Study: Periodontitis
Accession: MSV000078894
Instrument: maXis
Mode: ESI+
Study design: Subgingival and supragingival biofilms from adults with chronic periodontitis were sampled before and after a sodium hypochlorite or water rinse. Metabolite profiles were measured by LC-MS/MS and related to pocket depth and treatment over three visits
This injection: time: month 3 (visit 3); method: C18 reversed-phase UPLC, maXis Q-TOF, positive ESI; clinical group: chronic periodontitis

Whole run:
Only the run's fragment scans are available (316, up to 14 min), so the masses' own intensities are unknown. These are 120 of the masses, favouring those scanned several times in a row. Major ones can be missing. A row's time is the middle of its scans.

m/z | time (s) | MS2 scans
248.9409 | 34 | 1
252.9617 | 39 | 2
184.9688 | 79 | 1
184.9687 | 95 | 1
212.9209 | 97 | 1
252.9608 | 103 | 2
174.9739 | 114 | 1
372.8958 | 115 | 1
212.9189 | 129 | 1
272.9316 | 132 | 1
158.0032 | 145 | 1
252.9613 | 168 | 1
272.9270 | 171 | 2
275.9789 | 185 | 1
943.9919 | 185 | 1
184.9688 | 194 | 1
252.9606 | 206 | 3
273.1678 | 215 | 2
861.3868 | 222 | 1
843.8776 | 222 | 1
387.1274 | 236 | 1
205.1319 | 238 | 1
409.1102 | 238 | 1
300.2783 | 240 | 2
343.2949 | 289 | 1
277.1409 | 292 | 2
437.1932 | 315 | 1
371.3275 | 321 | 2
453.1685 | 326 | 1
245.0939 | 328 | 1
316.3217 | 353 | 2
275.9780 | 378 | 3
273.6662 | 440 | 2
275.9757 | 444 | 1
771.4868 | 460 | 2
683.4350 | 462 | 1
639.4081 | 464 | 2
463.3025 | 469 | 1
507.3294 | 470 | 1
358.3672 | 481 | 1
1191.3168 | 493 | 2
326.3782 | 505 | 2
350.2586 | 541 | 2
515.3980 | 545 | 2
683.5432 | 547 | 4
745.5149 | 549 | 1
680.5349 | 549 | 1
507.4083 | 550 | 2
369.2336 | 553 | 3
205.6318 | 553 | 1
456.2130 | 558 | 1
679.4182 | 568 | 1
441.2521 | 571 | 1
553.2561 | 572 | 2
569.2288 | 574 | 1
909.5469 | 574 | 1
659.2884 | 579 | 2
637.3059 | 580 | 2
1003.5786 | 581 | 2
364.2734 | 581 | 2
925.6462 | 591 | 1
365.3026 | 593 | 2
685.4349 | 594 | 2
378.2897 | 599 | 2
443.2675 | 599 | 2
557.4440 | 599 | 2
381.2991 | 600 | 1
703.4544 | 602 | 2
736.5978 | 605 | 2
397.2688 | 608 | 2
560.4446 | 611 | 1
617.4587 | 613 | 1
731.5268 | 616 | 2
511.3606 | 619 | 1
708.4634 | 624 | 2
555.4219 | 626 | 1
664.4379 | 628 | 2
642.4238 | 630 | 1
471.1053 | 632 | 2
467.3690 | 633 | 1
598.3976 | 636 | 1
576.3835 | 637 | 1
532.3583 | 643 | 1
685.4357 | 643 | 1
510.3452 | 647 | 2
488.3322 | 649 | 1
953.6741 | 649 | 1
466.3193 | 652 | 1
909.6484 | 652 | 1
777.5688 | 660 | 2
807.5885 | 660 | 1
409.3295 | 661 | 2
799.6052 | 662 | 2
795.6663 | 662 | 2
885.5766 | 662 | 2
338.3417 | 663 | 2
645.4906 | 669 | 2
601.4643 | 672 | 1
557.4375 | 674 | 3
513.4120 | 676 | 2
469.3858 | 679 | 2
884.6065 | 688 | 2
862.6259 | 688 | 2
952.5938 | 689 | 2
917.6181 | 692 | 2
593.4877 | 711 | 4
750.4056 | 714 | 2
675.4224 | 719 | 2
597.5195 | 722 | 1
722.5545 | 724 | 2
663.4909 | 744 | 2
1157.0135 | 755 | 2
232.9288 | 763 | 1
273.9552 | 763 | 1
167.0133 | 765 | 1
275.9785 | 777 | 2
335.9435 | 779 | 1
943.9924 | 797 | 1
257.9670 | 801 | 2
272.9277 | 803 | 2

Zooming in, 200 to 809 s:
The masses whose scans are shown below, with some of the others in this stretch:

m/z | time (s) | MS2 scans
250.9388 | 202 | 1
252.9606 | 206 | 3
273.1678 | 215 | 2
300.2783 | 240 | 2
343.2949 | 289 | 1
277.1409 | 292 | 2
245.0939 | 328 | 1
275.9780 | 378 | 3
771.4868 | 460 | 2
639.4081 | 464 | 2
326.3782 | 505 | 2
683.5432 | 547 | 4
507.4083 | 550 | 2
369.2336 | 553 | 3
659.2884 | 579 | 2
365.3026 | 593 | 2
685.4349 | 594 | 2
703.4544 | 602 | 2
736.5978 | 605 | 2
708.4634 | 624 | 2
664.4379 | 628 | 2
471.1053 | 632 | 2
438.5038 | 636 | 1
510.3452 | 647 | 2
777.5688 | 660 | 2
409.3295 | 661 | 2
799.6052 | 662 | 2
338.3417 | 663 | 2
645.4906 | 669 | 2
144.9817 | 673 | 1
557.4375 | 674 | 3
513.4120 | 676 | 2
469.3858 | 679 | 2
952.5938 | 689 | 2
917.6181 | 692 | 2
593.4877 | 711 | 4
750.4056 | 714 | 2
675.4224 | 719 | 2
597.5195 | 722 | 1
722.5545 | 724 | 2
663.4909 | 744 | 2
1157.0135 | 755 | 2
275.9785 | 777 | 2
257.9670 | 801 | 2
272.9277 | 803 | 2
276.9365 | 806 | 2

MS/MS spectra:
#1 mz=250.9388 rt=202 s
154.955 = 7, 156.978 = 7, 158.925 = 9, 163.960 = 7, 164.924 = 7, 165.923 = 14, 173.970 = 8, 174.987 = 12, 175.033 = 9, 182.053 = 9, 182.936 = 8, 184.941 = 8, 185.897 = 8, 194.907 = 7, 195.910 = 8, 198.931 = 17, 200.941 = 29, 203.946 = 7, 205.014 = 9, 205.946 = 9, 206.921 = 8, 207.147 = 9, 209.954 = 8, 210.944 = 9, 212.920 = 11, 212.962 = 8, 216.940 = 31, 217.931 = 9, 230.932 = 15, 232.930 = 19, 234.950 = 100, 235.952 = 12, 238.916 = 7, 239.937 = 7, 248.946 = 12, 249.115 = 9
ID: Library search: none. No formula scored well. Neutral losses: H2O to 232.930, HF to 230.932.

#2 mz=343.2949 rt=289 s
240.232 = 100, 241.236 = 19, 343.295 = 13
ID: Best ion formula, uncertain: C19H39N2O3+. Class: Carboxylic acids and derivatives. A better scan would help confirm this.
Peak assignments: m/z 343.295 C19H39N2O3+ precursor; m/z 240.232 C15H30NO+

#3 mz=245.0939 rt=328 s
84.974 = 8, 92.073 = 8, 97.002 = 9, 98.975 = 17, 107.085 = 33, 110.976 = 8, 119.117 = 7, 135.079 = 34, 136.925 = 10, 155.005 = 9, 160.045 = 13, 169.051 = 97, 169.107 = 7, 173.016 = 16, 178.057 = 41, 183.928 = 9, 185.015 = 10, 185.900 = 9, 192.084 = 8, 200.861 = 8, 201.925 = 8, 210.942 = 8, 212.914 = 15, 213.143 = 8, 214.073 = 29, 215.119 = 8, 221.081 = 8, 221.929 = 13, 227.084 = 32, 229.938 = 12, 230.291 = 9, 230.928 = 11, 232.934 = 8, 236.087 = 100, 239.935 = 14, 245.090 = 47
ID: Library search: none. No formula scored well. Neutral losses: H2O to 227.084.

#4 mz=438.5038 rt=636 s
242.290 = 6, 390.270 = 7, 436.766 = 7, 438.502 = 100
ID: Best ion formula, uncertain: C30H64N+.

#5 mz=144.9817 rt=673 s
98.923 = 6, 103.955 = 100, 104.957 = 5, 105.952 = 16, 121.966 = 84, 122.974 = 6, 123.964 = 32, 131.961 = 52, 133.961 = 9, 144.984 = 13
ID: Reads as inorganic or metal-containing ion.

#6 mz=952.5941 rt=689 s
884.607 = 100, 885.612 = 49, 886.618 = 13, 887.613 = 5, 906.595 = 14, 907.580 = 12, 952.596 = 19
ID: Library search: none. No formula scored well. Neutral losses: CH3NO to 907.580, CH2O2 to 906.595.

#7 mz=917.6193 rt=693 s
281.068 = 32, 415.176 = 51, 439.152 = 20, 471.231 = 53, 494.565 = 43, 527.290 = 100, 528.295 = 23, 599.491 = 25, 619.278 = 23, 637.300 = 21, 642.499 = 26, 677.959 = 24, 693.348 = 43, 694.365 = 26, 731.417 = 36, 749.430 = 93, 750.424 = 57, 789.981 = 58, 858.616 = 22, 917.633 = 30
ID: Tentatively CC(C)(C)c1cc(CCC(=O)OCC(CO)(COC(=O)CCc2cc(C(C)(C)C)c(O)c(C(C)(C)C)c2)COC(=O)CCc2cc(C(C)(C)C)c(O)c(C(C)(C)C)c2)cc(C(C)(C)C)c1O (C56H84O10, [M+H]+). A better scan would help confirm this.
Ranked candidates for C56H84O10 [M+H]+: CC(C)(C)c1cc(CCC(=O)OCC(CO)(COC(=O)CCc2cc(C(C)(C)C)c(O)c(C(C)(C)C)c2)COC(=O)CCc2cc(C(C)(C)C)c(O)c(C(C)(C)C)c2)cc(C(C)(C)C)c1O: 0.60; not listed: 0.40
Peak assignments: m/z 749.430 C44H61O10+; m/z 731.417 C44H59O9+; m/z 637.300 C36H45O10+; m/z 599.491 C35H67O7+; m/z 527.290 C27H43O10+; m/z 471.231 C34H31O2+; m/z 415.176 C23H27O7+; m/z 281.068 C13H13O7+

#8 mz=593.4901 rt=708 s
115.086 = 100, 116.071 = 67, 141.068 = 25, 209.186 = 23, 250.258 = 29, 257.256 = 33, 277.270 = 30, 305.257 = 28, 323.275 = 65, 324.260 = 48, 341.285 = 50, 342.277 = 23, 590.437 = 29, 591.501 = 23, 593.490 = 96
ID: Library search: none. No formula scored well.

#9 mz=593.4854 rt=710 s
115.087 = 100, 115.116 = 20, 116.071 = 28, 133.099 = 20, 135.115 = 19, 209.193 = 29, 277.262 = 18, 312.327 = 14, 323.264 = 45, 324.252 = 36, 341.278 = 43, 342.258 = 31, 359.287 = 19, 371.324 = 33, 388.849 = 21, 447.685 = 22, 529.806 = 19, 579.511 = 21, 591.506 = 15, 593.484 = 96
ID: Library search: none. No formula scored well.

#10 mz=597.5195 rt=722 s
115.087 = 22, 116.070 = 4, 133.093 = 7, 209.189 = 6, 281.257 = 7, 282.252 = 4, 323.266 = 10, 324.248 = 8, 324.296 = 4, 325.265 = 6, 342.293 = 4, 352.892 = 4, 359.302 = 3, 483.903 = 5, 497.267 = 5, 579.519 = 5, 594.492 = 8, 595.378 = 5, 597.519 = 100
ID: Composition C35H69N2O5+; not identified further. A better scan would help confirm this.

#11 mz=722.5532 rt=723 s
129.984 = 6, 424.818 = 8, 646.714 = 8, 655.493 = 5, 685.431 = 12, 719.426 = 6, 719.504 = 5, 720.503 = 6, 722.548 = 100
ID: Composition C40H77NNaO8+; not identified further. Another ion of the same compound would help confirm this.

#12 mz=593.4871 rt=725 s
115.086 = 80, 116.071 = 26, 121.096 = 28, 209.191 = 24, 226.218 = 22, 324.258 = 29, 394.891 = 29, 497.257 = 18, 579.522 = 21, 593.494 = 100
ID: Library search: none. No formula scored well.

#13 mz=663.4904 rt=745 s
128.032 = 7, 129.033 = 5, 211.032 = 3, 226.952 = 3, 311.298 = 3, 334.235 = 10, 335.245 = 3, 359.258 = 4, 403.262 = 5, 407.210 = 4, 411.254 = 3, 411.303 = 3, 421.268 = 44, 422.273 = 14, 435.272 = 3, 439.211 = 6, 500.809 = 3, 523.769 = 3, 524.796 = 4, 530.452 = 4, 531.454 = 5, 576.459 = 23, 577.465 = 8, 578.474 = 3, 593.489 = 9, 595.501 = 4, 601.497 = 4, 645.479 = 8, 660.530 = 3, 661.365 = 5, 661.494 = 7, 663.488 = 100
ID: Best ion formula, uncertain: C36H68N2NaO7+.
Ranked candidates for C36H68N2O7 [M+Na]+: CC(C)CCCCCCCCCCCC(=O)OC(CCCCCCCCCCC(C)C)CC(=O)NCC(=O)NC(CO)C(=O)O: 0.39; Topostin D (D640), CCCCCCCCCCCCCC(CC(=O)NCC(=O)NC(CO)C(=O)O)OC(=O)CCCCCCCCCCCC(C)C: 0.05; not listed: 0.56
Peak assignments: m/z 663.488 C36H68N2NaO7+ precursor; m/z 645.479 C36H66N2NaO6+ (H2O lost); m/z 601.497 C35H66N2NaO4+ (CH2O3 lost); m/z 435.272 C23H40NaO6+; m/z 421.268 C21H38N2NaO5+; m/z 411.303 C19H43N2O7+; m/z 411.254 C21H35N2O6+; m/z 403.262 C21H36N2NaO4+; m/z 311.298 C20H39O2+; m/z 211.032 C6H8N2NaO5+; m/z 128.032 C3H7NNaO3+

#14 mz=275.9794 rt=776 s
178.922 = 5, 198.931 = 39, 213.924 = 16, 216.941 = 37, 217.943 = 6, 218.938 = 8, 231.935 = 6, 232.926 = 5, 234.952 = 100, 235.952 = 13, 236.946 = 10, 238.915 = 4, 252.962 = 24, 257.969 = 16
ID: Reads as inorganic or metal-containing ion.

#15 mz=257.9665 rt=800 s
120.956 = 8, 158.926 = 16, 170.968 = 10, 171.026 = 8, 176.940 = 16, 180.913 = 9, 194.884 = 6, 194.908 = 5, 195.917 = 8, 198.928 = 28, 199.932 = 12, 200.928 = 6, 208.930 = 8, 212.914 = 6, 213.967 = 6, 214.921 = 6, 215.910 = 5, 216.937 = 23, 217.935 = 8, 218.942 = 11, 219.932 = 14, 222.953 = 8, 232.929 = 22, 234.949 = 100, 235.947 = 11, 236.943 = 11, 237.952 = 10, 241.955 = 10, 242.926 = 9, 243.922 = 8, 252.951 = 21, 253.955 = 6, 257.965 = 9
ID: Reads as inorganic or metal-containing ion. A better scan would help confirm this.

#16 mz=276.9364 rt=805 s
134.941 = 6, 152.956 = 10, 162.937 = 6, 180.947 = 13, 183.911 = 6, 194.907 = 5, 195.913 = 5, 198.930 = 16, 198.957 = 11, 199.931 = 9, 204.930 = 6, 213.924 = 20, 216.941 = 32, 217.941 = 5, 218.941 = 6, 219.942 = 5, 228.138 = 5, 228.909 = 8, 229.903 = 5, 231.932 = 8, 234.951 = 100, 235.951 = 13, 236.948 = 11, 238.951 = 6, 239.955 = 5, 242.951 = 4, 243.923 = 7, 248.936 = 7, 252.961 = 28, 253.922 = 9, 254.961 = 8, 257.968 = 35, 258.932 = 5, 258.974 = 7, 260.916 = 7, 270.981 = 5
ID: Reads as inorganic or metal-containing ion.

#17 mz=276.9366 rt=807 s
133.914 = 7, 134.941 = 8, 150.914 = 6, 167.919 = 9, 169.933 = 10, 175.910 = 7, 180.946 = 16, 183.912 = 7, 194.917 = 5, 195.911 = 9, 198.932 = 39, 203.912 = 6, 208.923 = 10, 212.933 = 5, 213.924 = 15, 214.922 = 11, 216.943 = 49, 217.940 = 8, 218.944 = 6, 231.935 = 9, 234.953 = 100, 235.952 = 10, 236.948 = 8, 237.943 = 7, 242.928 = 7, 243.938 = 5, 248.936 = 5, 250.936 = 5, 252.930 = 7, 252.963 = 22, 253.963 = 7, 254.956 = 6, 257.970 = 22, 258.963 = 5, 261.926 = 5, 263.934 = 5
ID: Reads as inorganic or metal-containing ion.

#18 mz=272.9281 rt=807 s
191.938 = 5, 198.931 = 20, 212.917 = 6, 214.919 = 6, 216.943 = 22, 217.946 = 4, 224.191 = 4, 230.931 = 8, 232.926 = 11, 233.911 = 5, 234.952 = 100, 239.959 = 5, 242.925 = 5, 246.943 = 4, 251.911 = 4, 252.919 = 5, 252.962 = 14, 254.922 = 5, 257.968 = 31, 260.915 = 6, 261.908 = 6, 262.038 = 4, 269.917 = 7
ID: Reads as inorganic or metal-containing ion.

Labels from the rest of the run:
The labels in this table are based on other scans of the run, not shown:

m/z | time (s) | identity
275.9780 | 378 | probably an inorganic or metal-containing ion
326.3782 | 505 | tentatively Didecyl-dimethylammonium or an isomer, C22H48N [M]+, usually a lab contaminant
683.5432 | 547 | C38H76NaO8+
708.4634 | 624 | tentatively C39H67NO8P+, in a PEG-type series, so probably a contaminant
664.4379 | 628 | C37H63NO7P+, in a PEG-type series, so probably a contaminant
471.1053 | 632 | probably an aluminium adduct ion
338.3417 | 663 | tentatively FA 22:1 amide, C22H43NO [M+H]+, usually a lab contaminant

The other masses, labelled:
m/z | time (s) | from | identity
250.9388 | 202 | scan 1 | unassigned
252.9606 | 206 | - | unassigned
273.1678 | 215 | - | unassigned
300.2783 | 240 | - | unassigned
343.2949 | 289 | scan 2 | tentatively C19H39N2O3+
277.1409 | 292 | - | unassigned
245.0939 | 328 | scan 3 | unassigned
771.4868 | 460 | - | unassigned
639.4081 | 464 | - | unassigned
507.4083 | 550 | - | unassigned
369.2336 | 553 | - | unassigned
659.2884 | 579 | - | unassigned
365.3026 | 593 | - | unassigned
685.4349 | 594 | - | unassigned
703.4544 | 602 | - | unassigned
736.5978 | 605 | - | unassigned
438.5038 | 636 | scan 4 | tentatively C30H64N+
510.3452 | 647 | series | likely a PEG-type polymer or detergent, in a series with steps of C2H4O
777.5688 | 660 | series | likely a PEG-type polymer or detergent, in a series with steps of C2H4O
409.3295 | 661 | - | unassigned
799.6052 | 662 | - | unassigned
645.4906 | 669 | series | likely a PEG-type polymer or detergent, in a series with steps of C2H4O
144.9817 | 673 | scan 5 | probably an inorganic or metal-containing ion
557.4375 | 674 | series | likely a PEG-type polymer or detergent, in a series with steps of C2H4O
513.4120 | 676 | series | likely a PEG-type polymer or detergent, in a series with steps of C2H4O
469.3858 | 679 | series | likely a PEG-type polymer or detergent, in a series with steps of C2H4O
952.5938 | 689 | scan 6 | unassigned
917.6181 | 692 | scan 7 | tentatively CC(C)(C)c1cc(CCC(=O)OCC(CO)(COC(=O)CCc2cc(C(C)(C)C)c(O)c(C(C)(C)C)c2)COC(=O)CCc2cc(C(C)(C)C)c(O)c(C(C)(C)C)c2)cc(C(C)(C)C)c1O, C56H84O10 [M+H]+, usually a lab contaminant
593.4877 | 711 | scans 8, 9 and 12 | unassigned
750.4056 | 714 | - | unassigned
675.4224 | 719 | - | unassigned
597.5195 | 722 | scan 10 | probably C35H69N2O5+
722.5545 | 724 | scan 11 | probably C40H77NNaO8+
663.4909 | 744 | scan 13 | tentatively C36H68N2NaO7+
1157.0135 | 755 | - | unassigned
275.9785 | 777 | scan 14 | probably an inorganic or metal-containing ion
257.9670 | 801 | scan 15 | probably an inorganic or metal-containing ion
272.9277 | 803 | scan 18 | probably an inorganic or metal-containing ion
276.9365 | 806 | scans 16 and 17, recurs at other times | probably an inorganic or metal-containing ion (perhaps background, or a peak's tail)